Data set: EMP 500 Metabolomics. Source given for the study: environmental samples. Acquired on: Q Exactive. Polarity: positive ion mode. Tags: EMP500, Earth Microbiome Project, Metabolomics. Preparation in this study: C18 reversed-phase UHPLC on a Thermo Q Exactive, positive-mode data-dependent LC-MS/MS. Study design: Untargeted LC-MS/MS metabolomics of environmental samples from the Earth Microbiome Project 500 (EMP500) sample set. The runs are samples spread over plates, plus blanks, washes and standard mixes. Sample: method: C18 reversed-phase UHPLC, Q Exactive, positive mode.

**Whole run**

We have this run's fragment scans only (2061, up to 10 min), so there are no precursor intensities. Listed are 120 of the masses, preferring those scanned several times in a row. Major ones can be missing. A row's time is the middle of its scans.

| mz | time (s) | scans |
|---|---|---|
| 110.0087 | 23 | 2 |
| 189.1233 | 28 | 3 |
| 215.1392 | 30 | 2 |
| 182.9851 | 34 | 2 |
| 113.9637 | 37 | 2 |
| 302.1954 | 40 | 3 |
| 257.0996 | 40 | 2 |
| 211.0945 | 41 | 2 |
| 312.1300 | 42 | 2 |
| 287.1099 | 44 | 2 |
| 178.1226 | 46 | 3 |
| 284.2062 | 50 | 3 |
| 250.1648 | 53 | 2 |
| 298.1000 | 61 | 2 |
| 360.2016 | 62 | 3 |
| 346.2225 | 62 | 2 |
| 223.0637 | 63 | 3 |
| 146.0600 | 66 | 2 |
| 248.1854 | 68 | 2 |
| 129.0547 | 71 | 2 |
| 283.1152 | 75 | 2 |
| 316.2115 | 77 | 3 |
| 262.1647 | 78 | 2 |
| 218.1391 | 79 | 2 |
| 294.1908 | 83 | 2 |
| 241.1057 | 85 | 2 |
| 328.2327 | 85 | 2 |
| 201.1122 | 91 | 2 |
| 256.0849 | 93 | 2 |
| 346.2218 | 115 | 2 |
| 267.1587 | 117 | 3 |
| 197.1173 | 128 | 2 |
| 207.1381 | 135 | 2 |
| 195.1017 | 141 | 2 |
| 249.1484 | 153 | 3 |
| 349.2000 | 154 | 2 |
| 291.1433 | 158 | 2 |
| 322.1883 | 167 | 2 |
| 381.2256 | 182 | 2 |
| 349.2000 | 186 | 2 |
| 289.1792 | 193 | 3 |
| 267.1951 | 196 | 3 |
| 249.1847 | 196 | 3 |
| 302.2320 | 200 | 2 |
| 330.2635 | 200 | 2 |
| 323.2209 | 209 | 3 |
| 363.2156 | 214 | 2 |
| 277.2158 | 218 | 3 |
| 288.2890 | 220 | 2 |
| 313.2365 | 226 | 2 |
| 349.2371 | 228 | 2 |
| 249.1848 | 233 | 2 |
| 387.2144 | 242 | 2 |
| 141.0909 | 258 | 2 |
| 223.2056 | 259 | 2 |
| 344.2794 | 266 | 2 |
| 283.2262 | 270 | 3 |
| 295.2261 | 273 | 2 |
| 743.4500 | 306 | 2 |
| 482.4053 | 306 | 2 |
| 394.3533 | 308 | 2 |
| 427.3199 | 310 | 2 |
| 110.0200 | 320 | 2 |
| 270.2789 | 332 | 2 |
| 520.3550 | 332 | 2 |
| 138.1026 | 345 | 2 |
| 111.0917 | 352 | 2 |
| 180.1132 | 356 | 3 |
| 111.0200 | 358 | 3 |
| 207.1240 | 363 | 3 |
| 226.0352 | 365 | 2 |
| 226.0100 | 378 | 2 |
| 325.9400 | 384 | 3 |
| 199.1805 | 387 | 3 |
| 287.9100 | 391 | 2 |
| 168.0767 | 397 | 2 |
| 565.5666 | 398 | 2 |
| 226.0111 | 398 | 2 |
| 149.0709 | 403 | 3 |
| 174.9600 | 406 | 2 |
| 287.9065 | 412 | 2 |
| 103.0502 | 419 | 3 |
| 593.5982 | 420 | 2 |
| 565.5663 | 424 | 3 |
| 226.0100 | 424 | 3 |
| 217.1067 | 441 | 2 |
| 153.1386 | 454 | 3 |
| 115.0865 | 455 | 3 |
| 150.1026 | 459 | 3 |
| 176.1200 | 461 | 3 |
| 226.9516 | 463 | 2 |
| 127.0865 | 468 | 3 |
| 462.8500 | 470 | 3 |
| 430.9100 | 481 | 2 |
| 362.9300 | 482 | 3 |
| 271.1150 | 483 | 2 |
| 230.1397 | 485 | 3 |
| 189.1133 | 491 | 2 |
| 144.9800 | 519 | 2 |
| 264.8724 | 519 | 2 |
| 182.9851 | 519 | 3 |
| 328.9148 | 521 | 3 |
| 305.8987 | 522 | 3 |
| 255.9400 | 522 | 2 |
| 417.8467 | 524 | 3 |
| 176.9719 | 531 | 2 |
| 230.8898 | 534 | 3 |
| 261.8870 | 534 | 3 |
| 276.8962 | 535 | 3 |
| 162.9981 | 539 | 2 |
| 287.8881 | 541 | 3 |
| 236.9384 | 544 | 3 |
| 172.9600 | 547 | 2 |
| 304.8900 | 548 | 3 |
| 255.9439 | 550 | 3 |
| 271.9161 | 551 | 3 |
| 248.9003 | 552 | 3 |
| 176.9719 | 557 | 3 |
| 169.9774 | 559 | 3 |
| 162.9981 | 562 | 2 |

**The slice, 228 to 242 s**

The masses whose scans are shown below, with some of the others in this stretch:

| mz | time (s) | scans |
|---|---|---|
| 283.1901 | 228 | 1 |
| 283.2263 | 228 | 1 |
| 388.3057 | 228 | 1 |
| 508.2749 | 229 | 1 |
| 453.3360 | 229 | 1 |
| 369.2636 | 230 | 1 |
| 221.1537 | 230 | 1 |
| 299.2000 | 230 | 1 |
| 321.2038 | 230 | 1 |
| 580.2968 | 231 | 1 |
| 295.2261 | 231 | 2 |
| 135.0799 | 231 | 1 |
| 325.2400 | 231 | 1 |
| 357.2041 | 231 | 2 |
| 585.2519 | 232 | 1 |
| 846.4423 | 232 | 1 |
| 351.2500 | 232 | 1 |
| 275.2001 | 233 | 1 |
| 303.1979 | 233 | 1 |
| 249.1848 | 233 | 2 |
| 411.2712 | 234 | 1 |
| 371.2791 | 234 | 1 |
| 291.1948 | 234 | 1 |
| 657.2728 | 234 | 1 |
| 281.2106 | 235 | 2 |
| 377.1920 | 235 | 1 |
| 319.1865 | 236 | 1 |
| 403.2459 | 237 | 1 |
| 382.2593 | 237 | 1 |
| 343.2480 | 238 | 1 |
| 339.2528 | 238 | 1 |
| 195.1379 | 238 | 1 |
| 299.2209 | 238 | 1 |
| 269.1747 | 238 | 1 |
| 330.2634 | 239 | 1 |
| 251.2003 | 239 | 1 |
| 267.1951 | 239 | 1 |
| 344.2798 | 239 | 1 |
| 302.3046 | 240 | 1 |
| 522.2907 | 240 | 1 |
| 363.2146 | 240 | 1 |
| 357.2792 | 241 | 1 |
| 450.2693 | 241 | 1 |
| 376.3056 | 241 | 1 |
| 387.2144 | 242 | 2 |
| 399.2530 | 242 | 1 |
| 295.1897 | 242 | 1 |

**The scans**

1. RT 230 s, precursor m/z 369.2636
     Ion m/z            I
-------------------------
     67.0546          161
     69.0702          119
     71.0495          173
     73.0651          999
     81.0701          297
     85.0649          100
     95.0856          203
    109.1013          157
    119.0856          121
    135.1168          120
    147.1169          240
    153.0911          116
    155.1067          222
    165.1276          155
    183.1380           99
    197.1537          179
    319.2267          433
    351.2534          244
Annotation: Ion formula C21H37O5+; adduct and structure open. (p = 0.99).
Fragment ions:
- m/z 67.0546 C5H7+
- m/z 69.0702 C5H9+
- m/z 71.0495 C4H7O+
- m/z 73.0651 C4H9O+
- m/z 81.0701 C6H9+
- m/z 85.0649 C5H9O+
- m/z 95.0856 C7H11+
- m/z 109.1013 C8H13+
- m/z 119.0856 C9H11+
- m/z 135.1168 C10H15+
- m/z 147.1169 C11H15+
- m/z 153.0911 C9H13O2+
- m/z 155.1067 C9H15O2+
- m/z 165.1276 C11H17O+
- m/z 183.1380 C11H19O2+
- m/z 197.1537 C12H21O2+
- m/z 319.2267 C20H31O3+
- m/z 351.2534 C21H35O4+ (H2O lost)

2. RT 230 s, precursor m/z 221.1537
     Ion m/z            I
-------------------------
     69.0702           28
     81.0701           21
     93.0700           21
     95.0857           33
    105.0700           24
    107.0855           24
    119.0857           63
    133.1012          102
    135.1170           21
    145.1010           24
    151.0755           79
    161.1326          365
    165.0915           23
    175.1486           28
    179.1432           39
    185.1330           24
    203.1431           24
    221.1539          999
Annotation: Ion formula C14H21O2+; adduct and structure open. (p = 0.99).
Fragment ions:
- m/z 69.0702 C5H9+
- m/z 81.0701 C6H9+
- m/z 93.0700 C7H9+
- m/z 95.0857 C7H11+
- m/z 105.0700 C8H9+
- m/z 107.0855 C8H11+
- m/z 119.0857 C9H11+
- m/z 133.1012 C10H13+ (C4H8O2 lost)
- m/z 135.1170 C10H15+ (C4H6O2 lost)
- m/z 145.1010 C11H13+ (C3H8O2 lost)
- m/z 151.0755 C9H11O2+ (C5H10 lost)
- m/z 161.1326 C12H17+ (C2H4O2 lost)
- m/z 165.0915 C10H13O2+ (C4H8 lost)
- m/z 175.1486 C13H19+ (CH2O2 lost)
- m/z 179.1432 C12H19O+ (C2H2O lost)
- m/z 185.1330 C14H17+ (2 H2O lost)
- m/z 203.1431 C14H19O+ (H2O lost)
- m/z 221.1539 C14H21O2+ precursor

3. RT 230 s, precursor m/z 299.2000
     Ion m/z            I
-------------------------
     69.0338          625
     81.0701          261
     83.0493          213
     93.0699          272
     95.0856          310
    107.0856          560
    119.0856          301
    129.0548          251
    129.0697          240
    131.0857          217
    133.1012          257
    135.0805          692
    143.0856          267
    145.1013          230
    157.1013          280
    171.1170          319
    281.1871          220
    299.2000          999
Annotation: Ion formula C20H27O2+; adduct and structure open. (p = 1.00).
Fragment ions:
- m/z 69.0338 C4H5O+
- m/z 81.0701 C6H9+
- m/z 83.0493 C5H7O+
- m/z 93.0699 C7H9+
- m/z 95.0856 C7H11+
- m/z 107.0856 C8H11+
- m/z 119.0856 C9H11+
- m/z 129.0697 C10H9+
- m/z 131.0857 C10H11+
- m/z 133.1012 C10H13+
- m/z 135.0805 C9H11O+
- m/z 143.0856 C11H11+
- m/z 145.1013 C11H13+
- m/z 157.1013 C12H13+
- m/z 171.1170 C13H15+
- m/z 299.2000 C20H27O2+ precursor

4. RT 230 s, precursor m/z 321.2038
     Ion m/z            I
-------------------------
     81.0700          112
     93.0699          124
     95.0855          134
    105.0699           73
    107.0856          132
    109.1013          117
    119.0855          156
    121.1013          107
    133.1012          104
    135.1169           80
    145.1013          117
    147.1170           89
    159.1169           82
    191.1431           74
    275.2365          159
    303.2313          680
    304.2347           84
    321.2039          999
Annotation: Small ions: 135.1169 C10H15+, 119.0855 C9H11+, 109.1013 C8H13+, 107.0856 C8H11+, 105.0699 C8H9+, 95.0855 C7H11+, 93.0699 C7H9+, 81.0700 C6H9+.

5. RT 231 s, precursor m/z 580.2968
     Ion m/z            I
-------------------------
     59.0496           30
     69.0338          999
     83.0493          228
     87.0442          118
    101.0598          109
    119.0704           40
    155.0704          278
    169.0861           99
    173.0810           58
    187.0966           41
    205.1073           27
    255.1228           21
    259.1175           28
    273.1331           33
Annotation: C26H46NO13+; most likely C26H42O13 as [M+NH4]+. No structure assigned. (p = 0.97).
Fragment ions:
- m/z 69.0338 C4H5O+
- m/z 83.0493 C5H7O+
- m/z 87.0442 C4H7O2+
- m/z 101.0598 C5H9O2+
- m/z 155.0704 C8H11O3+
- m/z 169.0861 C9H13O3+
- m/z 173.0810 C8H13O4+
- m/z 187.0966 C9H15O4+

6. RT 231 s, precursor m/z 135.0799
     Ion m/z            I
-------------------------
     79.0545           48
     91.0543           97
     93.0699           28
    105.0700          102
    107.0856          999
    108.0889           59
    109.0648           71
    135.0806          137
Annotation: C9H11O+; most likely C9H10O as [M+H]+. No structure assigned. (p = 0.88). Class: Benzene and substituted derivatives.
Ranked candidates for C9H10O [M+H]+:
- 3,4-Dimethylbenzaldehyde, Cc1ccc(C=O)cc1C: 0.15
- 2,4-Dimethylbenzaldehyde, Cc1ccc(C=O)c(C)c1: 0.07
- 3,5-Dimethylbenzaldehyde, Cc1cc(C)cc(C=O)c1: 0.04
- something else: 0.74
Fragment ions:
- m/z 79.0545 C6H7+ (C3H4O lost)
- m/z 91.0543 C7H7+ (C2H4O lost)
- m/z 105.0700 C8H9+ (CH2O lost)
- m/z 107.0856 C8H11+ (CO lost)
- m/z 109.0648 C7H9O+ (C2H2 lost)
- m/z 135.0806 C9H11O+ precursor

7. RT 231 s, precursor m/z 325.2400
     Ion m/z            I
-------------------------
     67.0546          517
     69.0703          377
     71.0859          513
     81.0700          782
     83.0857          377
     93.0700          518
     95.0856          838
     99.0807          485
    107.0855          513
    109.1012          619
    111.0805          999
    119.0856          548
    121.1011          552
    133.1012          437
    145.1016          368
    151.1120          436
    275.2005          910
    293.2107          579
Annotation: Small ions: 133.1012 C10H13+, 119.0856 C9H11+, 109.1012 C8H13+, 107.0855 C8H11+, 95.0856 C7H11+, 93.0700 C7H9+, 83.0857 C6H11+, 81.0700 C6H9+, 71.0859 C5H11+, 69.0703 C5H9+, 67.0546 C5H7+.

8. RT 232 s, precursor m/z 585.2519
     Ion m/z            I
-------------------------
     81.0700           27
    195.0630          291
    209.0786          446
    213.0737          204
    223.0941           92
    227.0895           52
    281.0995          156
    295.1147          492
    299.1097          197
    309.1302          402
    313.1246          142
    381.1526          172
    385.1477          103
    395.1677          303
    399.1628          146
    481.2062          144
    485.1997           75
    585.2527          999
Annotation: Comes out with scan 5, and together they fit one molecule, C26H42O13, as [M+NH4]+ there and [M+Na]+ here. That would make the ion C26H42NaO13+.
Fragment ions:
- m/z 81.0700 C6H9+
- m/z 195.0630 C8H12NaO4+
- m/z 209.0786 C9H14NaO4+
- m/z 213.0737 C8H14NaO5+
- m/z 223.0941 C10H16NaO4+
- m/z 227.0895 C9H16NaO5+
- m/z 281.0995 C12H18NaO6+
- m/z 295.1147 C13H20NaO6+
- m/z 299.1097 C12H20NaO7+
- m/z 309.1302 C14H22NaO6+
- m/z 313.1246 C13H22NaO7+
- m/z 395.1677 C18H28NaO8+
- m/z 585.2527 C26H42NaO13+ precursor

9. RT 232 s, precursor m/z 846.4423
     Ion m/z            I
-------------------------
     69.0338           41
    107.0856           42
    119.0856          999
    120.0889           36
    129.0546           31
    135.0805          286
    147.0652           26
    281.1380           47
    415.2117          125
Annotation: Ion formula probably C48H64NO12+. Another ion of the same compound would help confirm this. (p = 0.70).
Fragment ions:
- m/z 69.0338 C4H5O+
- m/z 107.0856 C8H11+
- m/z 119.0856 C9H11+
- m/z 135.0805 C9H11O+
- m/z 281.1380 C15H21O5+
- m/z 415.2117 C24H31O6+

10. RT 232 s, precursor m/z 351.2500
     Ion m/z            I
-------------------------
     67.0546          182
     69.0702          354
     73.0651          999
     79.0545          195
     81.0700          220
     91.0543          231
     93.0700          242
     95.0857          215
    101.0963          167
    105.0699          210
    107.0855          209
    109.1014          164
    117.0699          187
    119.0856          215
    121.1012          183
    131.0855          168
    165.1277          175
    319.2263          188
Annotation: C19H36NaO4+; most likely C19H36O4 as [M+Na]+. No structure assigned. Another ion of the same compound would help confirm this. (p = 0.75).
Fragment ions:
- m/z 67.0546 C5H7+
- m/z 69.0702 C5H9+
- m/z 73.0651 C4H9O+
- m/z 79.0545 C6H7+
- m/z 81.0700 C6H9+
- m/z 91.0543 C7H7+
- m/z 93.0700 C7H9+
- m/z 95.0857 C7H11+
- m/z 101.0963 C6H13O+
- m/z 105.0699 C8H9+
- m/z 107.0855 C8H11+
- m/z 109.1014 C8H13+
- m/z 117.0699 C9H9+
- m/z 119.0856 C9H11+
- m/z 131.0855 C10H11+
- m/z 165.1277 C11H17O+
- m/z 319.2263 C18H32NaO3+ (CH4O lost)

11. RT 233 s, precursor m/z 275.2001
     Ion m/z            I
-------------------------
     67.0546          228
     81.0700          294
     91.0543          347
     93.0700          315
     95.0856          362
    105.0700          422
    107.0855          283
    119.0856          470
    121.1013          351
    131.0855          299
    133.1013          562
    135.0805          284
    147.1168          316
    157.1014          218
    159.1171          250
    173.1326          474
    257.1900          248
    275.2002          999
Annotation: Ion formula C18H27O2+; adduct and structure open. (p = 1.00). Class: Fatty Acyls.
Fragment ions:
- m/z 67.0546 C5H7+
- m/z 81.0700 C6H9+
- m/z 91.0543 C7H7+
- m/z 93.0700 C7H9+
- m/z 95.0856 C7H11+
- m/z 105.0700 C8H9+
- m/z 107.0855 C8H11+
- m/z 119.0856 C9H11+
- m/z 131.0855 C10H11+
- m/z 133.1013 C10H13+
- m/z 135.0805 C9H11O+
- m/z 147.1168 C11H15+
- m/z 157.1014 C12H13+
- m/z 159.1171 C12H15+
- m/z 173.1326 C13H17+
- m/z 257.1900 C18H25O+ (H2O lost)
- m/z 275.2002 C18H27O2+ precursor

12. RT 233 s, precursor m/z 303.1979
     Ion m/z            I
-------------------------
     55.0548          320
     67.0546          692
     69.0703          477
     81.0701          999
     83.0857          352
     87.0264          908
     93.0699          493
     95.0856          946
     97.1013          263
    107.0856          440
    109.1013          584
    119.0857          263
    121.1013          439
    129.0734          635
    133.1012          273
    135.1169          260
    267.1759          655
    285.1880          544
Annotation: Ion formula probably C19H27O3+. (p = 0.80).
Fragment ions:
- m/z 55.0548 C4H7+
- m/z 67.0546 C5H7+
- m/z 69.0703 C5H9+
- m/z 81.0701 C6H9+
- m/z 83.0857 C6H11+
- m/z 93.0699 C7H9+
- m/z 95.0856 C7H11+
- m/z 97.1013 C7H13+
- m/z 107.0856 C8H11+
- m/z 109.1013 C8H13+
- m/z 119.0857 C9H11+
- m/z 133.1012 C10H13+
- m/z 135.1169 C10H15+
- m/z 267.1759 C19H23O+ (2 H2O lost)

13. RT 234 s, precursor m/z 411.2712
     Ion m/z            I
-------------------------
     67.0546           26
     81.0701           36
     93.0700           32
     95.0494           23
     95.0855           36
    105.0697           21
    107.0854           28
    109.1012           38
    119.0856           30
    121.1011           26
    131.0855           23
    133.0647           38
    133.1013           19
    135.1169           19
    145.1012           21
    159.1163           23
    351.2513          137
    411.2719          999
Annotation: Ion formula probably C23H39O6+. Another ion of the same compound would help confirm this. (p = 0.87).
Fragment ions:
- m/z 67.0546 C5H7+
- m/z 81.0701 C6H9+
- m/z 93.0700 C7H9+
- m/z 95.0494 C6H7O+
- m/z 95.0855 C7H11+
- m/z 105.0697 C8H9+
- m/z 107.0854 C8H11+
- m/z 109.1012 C8H13+
- m/z 119.0856 C9H11+
- m/z 131.0855 C10H11+
- m/z 133.0647 C9H9O+
- m/z 133.1013 C10H13+
- m/z 135.1169 C10H15+
- m/z 145.1012 C11H13+
- m/z 159.1163 C12H15+
- m/z 351.2513 C21H35O4+ (C2H4O2 lost)
- m/z 411.2719 C23H39O6+ precursor

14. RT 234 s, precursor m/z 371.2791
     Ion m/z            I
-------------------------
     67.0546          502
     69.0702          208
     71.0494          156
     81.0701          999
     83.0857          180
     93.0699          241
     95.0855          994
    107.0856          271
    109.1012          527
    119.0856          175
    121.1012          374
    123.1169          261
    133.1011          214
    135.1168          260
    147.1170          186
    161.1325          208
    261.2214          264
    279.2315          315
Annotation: C21H39O5+; most likely C21H38O5 as [M+H]+. No structure assigned. (p = 0.70).
Fragment ions:
- m/z 67.0546 C5H7+
- m/z 69.0702 C5H9+
- m/z 71.0494 C4H7O+
- m/z 81.0701 C6H9+
- m/z 83.0857 C6H11+
- m/z 93.0699 C7H9+
- m/z 95.0855 C7H11+
- m/z 107.0856 C8H11+
- m/z 109.1012 C8H13+
- m/z 119.0856 C9H11+
- m/z 123.1169 C9H15+
- m/z 133.1011 C10H13+
- m/z 135.1168 C10H15+
- m/z 147.1170 C11H15+
- m/z 161.1325 C12H17+
- m/z 261.2214 C18H29O+
- m/z 279.2315 C18H31O2+ (C3H8O3 lost)

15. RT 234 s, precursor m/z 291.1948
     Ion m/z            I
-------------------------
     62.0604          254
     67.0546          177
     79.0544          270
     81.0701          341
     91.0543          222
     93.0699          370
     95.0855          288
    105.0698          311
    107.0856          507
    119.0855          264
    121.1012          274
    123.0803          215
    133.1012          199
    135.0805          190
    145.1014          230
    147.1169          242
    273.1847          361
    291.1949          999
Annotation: Ion formula C18H27O3+; adduct and structure open. (p = 1.00).
Fragment ions:
- m/z 67.0546 C5H7+
- m/z 79.0544 C6H7+
- m/z 81.0701 C6H9+
- m/z 91.0543 C7H7+
- m/z 93.0699 C7H9+
- m/z 95.0855 C7H11+
- m/z 105.0698 C8H9+
- m/z 107.0856 C8H11+
- m/z 119.0855 C9H11+
- m/z 123.0803 C8H11O+
- m/z 133.1012 C10H13+
- m/z 135.0805 C9H11O+
- m/z 145.1014 C11H13+
- m/z 147.1169 C11H15+
- m/z 273.1847 C18H25O2+ (H2O lost)
- m/z 291.1949 C18H27O3+ precursor

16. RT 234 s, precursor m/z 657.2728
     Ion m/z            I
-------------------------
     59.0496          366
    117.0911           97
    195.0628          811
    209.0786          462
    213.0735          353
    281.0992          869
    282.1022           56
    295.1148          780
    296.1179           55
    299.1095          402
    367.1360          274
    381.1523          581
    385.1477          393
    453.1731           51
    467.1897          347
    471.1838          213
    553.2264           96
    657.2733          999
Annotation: C29H46NaO15+; most likely C29H46O15 as [M+Na]+. No structure assigned. (p = 0.98). Class: Carboxylic acids and derivatives.
Ranked candidates for C29H46O15 [M+Na]+:
- COC(=O)CC(C)OC(=O)CC(C)OC(=O)CC(C)OC(=O)CC(C)OC(=O)CC(C)OC(=O)CC(C)OC(=O)CC(C)O (in silico): 0.18
- something else: 0.82
Fragment ions:
- m/z 59.0496 C3H7O+
- m/z 117.0911 C6H13O2+
- m/z 195.0628 C8H12NaO4+
- m/z 209.0786 C9H14NaO4+
- m/z 213.0735 C8H14NaO5+
- m/z 281.0992 C12H18NaO6+
- m/z 295.1148 C13H20NaO6+
- m/z 299.1095 C12H20NaO7+
- m/z 367.1360 C16H24NaO8+
- m/z 381.1523 C17H26NaO8+
- m/z 657.2733 C29H46NaO15+ precursor

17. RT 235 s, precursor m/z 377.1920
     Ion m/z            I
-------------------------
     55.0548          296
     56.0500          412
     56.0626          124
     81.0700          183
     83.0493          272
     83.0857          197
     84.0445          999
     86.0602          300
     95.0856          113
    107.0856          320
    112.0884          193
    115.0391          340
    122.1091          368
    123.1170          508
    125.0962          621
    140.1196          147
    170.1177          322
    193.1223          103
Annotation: Ion formula probably C19H30NaO6+. A better scan would help confirm this. (p = 0.77).
Fragment ions:
- m/z 55.0548 C4H7+
- m/z 81.0700 C6H9+
- m/z 83.0493 C5H7O+
- m/z 83.0857 C6H11+
- m/z 95.0856 C7H11+
- m/z 107.0856 C8H11+
- m/z 115.0391 C5H7O3+
- m/z 123.1170 C9H15+
- m/z 125.0962 C8H13O+
- m/z 193.1223 C12H17O2+

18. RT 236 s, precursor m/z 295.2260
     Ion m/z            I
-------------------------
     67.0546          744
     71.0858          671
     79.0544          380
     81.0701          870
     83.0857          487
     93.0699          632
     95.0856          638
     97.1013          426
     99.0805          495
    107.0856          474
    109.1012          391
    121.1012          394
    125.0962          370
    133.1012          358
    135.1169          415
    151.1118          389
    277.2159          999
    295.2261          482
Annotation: Ion formula C18H31O3+; adduct and structure open. (p = 1.00).
Fragment ions:
- m/z 67.0546 C5H7+
- m/z 71.0858 C5H11+
- m/z 79.0544 C6H7+
- m/z 81.0701 C6H9+
- m/z 83.0857 C6H11+
- m/z 93.0699 C7H9+
- m/z 95.0856 C7H11+
- m/z 97.1013 C7H13+
- m/z 99.0805 C6H11O+
- m/z 107.0856 C8H11+
- m/z 109.1012 C8H13+
- m/z 125.0962 C8H13O+
- m/z 133.1012 C10H13+
- m/z 135.1169 C10H15+
- m/z 151.1118 C10H15O+
- m/z 277.2159 C18H29O2+ (H2O lost)
- m/z 295.2261 C18H31O3+ precursor

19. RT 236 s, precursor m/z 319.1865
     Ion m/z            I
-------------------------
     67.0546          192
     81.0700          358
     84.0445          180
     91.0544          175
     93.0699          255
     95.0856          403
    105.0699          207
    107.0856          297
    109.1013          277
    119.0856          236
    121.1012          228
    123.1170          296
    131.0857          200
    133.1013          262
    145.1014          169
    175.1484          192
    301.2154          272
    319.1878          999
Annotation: Ion formula probably C17H28NaO4+. (p = 0.50).
Fragment ions:
- m/z 67.0546 C5H7+
- m/z 81.0700 C6H9+
- m/z 91.0544 C7H7+
- m/z 93.0699 C7H9+
- m/z 95.0856 C7H11+
- m/z 105.0699 C8H9+
- m/z 107.0856 C8H11+
- m/z 109.1013 C8H13+
- m/z 119.0856 C9H11+
- m/z 123.1170 C9H15+
- m/z 131.0857 C10H11+
- m/z 133.1013 C10H13+
- m/z 145.1014 C11H13+
- m/z 175.1484 C13H19+
- m/z 319.1878 C17H28NaO4+ precursor

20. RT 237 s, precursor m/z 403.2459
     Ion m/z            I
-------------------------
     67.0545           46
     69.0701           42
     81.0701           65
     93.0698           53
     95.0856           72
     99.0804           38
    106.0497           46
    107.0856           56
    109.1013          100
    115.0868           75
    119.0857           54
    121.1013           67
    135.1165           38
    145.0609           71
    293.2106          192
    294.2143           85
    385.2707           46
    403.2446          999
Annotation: Small ions: 145.0609 C5H9N2O3+, 135.1165 C10H15+, 119.0857 C9H11+, 115.0868 C5H11N2O+, 109.1013 C8H13+, 107.0856 C8H11+, 106.0497 C3H8NO3+, 95.0856 C7H11+, 93.0698 C7H9+, 81.0701 C6H9+, 69.0701 C5H9+, 67.0545 C5H7+.

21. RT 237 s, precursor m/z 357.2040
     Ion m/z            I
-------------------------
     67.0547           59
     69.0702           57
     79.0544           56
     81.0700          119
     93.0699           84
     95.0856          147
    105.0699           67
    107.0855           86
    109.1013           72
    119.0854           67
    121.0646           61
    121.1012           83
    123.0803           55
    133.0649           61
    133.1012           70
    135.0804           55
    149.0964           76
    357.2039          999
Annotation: Ion formula C22H29O4+; adduct and structure open. (p = 0.99).
Fragment ions:
- m/z 67.0547 C5H7+
- m/z 69.0702 C5H9+
- m/z 79.0544 C6H7+
- m/z 81.0700 C6H9+
- m/z 93.0699 C7H9+
- m/z 95.0856 C7H11+
- m/z 105.0699 C8H9+
- m/z 107.0855 C8H11+
- m/z 109.1013 C8H13+
- m/z 119.0854 C9H11+
- m/z 121.0646 C8H9O+
- m/z 123.0803 C8H11O+
- m/z 133.0649 C9H9O+
- m/z 133.1012 C10H13+
- m/z 135.0804 C9H11O+
- m/z 149.0964 C10H13O+
- m/z 357.2039 C22H29O4+ precursor

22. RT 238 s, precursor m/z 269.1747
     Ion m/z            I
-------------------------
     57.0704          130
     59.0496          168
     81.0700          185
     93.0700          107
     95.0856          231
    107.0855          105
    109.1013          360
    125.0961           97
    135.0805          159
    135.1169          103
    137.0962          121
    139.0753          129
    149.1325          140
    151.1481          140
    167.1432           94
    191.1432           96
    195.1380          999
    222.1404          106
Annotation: C15H25O4+; most likely C15H24O4 as [M+H]+. No structure assigned. (p = 0.87).
Fragment ions:
- m/z 57.0704 C4H9+
- m/z 59.0496 C3H7O+
- m/z 81.0700 C6H9+
- m/z 93.0700 C7H9+
- m/z 95.0856 C7H11+
- m/z 107.0855 C8H11+
- m/z 109.1013 C8H13+
- m/z 125.0961 C8H13O+
- m/z 135.0805 C9H11O+
- m/z 135.1169 C10H15+
- m/z 137.0962 C9H13O+
- m/z 139.0753 C8H11O2+
- m/z 149.1325 C11H17+
- m/z 151.1481 C11H19+
- m/z 167.1432 C11H19O+
- m/z 191.1432 C13H19O+ (C2H6O3 lost)
- m/z 195.1380 C12H19O2+ (C3H6O2 lost)

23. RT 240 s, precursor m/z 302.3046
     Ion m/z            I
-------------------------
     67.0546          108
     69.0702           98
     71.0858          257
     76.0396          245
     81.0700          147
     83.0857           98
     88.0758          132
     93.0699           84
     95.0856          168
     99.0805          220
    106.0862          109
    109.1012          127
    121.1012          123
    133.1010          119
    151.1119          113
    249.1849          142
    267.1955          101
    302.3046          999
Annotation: Ion formula probably C18H40NO2+. (p = 0.84).
Fragment ions:
- m/z 67.0546 C5H7+
- m/z 69.0702 C5H9+
- m/z 71.0858 C5H11+
- m/z 76.0396 C2H6NO2+
- m/z 81.0700 C6H9+
- m/z 83.0857 C6H11+
- m/z 88.0758 C4H10NO+
- m/z 93.0699 C7H9+
- m/z 95.0856 C7H11+
- m/z 99.0805 C6H11O+
- m/z 106.0862 C4H12NO2+
- m/z 109.1012 C8H13+
- m/z 302.3046 C18H40NO2+ precursor

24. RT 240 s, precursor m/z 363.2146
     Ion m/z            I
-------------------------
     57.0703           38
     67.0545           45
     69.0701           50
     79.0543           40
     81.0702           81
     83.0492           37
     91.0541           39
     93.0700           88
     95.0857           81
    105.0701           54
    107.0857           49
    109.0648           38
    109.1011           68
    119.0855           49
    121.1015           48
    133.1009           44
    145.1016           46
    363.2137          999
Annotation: C19H32NaO5+; most likely C19H32O5 as [M+Na]+. No structure assigned. (p = 0.74).
Fragment ions:
- m/z 57.0703 C4H9+
- m/z 67.0545 C5H7+
- m/z 69.0701 C5H9+
- m/z 79.0543 C6H7+
- m/z 81.0702 C6H9+
- m/z 83.0492 C5H7O+
- m/z 91.0541 C7H7+
- m/z 93.0700 C7H9+
- m/z 95.0857 C7H11+
- m/z 105.0701 C8H9+
- m/z 107.0857 C8H11+
- m/z 109.0648 C7H9O+
- m/z 109.1011 C8H13+
- m/z 119.0855 C9H11+
- m/z 133.1009 C10H13+
- m/z 145.1016 C11H13+
- m/z 363.2137 C19H32NaO5+ precursor

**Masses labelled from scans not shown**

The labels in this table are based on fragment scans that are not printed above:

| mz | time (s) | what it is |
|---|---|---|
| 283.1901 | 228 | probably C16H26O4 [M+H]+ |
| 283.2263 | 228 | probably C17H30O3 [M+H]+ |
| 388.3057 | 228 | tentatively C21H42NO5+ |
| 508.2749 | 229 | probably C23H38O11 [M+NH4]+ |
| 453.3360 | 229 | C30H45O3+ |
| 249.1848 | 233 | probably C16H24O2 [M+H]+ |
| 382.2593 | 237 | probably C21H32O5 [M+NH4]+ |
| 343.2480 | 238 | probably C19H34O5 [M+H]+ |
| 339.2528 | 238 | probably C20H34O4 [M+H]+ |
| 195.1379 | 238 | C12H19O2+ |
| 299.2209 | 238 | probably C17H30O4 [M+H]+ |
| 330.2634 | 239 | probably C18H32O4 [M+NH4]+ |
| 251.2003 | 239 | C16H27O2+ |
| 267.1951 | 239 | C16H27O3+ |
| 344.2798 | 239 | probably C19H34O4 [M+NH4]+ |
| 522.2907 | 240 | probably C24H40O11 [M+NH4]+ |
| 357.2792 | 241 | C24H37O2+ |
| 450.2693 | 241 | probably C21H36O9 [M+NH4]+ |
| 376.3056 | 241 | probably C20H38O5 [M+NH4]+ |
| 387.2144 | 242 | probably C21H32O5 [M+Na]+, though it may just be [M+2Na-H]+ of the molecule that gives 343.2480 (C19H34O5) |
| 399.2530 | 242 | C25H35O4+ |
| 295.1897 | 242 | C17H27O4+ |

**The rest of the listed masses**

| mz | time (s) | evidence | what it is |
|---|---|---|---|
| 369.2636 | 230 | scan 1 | C21H37O5+ |
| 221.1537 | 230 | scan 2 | C14H21O2+ |
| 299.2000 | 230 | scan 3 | C20H27O2+ |
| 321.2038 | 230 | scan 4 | unassigned |
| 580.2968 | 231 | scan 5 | probably C26H42O13 [M+NH4]+ |
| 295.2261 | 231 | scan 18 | C18H31O3+ |
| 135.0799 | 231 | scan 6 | probably C9H10O [M+H]+ |
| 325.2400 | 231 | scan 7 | unassigned |
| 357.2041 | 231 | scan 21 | C22H29O4+ |
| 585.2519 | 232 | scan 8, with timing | probably [M+Na]+ of the molecule that gives 580.2968 (C26H42O13) |
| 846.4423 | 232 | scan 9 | tentatively C48H64NO12+ |
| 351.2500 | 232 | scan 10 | probably C19H36O4 [M+Na]+ |
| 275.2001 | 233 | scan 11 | C18H27O2+ |
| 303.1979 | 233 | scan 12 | tentatively C19H27O3+ |
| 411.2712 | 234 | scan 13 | tentatively C23H39O6+ |
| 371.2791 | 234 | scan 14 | probably C21H38O5 [M+H]+ |
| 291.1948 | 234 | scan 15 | C18H27O3+ |
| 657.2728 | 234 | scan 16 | probably C29H46O15 [M+Na]+ |
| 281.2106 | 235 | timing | probably [M+H-H2O]+ of the molecule that gives 299.2209 (C17H30O4) |
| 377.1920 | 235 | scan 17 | tentatively C19H30NaO6+ |
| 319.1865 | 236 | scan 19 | tentatively C17H28NaO4+ |
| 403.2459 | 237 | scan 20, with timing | probably [M+2Na-H]+ of the molecule that gives 376.3056 (C20H38O5) |
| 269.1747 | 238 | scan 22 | probably C15H24O4 [M+H]+ |
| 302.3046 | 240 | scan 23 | tentatively C18H40NO2+ |
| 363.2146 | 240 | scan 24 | probably C19H32O5 [M+Na]+ |

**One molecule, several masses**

- At 231 s, 2 masses probably come from one molecule, C26H42O13: 580.2968 [M+NH4]+ and 585.2519 [M+Na]+.
- At 238 s, 2 masses probably come from one molecule, C17H30O4: 299.2209 [M+H]+ and 281.2106 [M+H-H2O]+.
- At 241 s, 2 masses probably come from one molecule, C20H38O5: 376.3056 [M+NH4]+ and 403.2459 [M+2Na-H]+.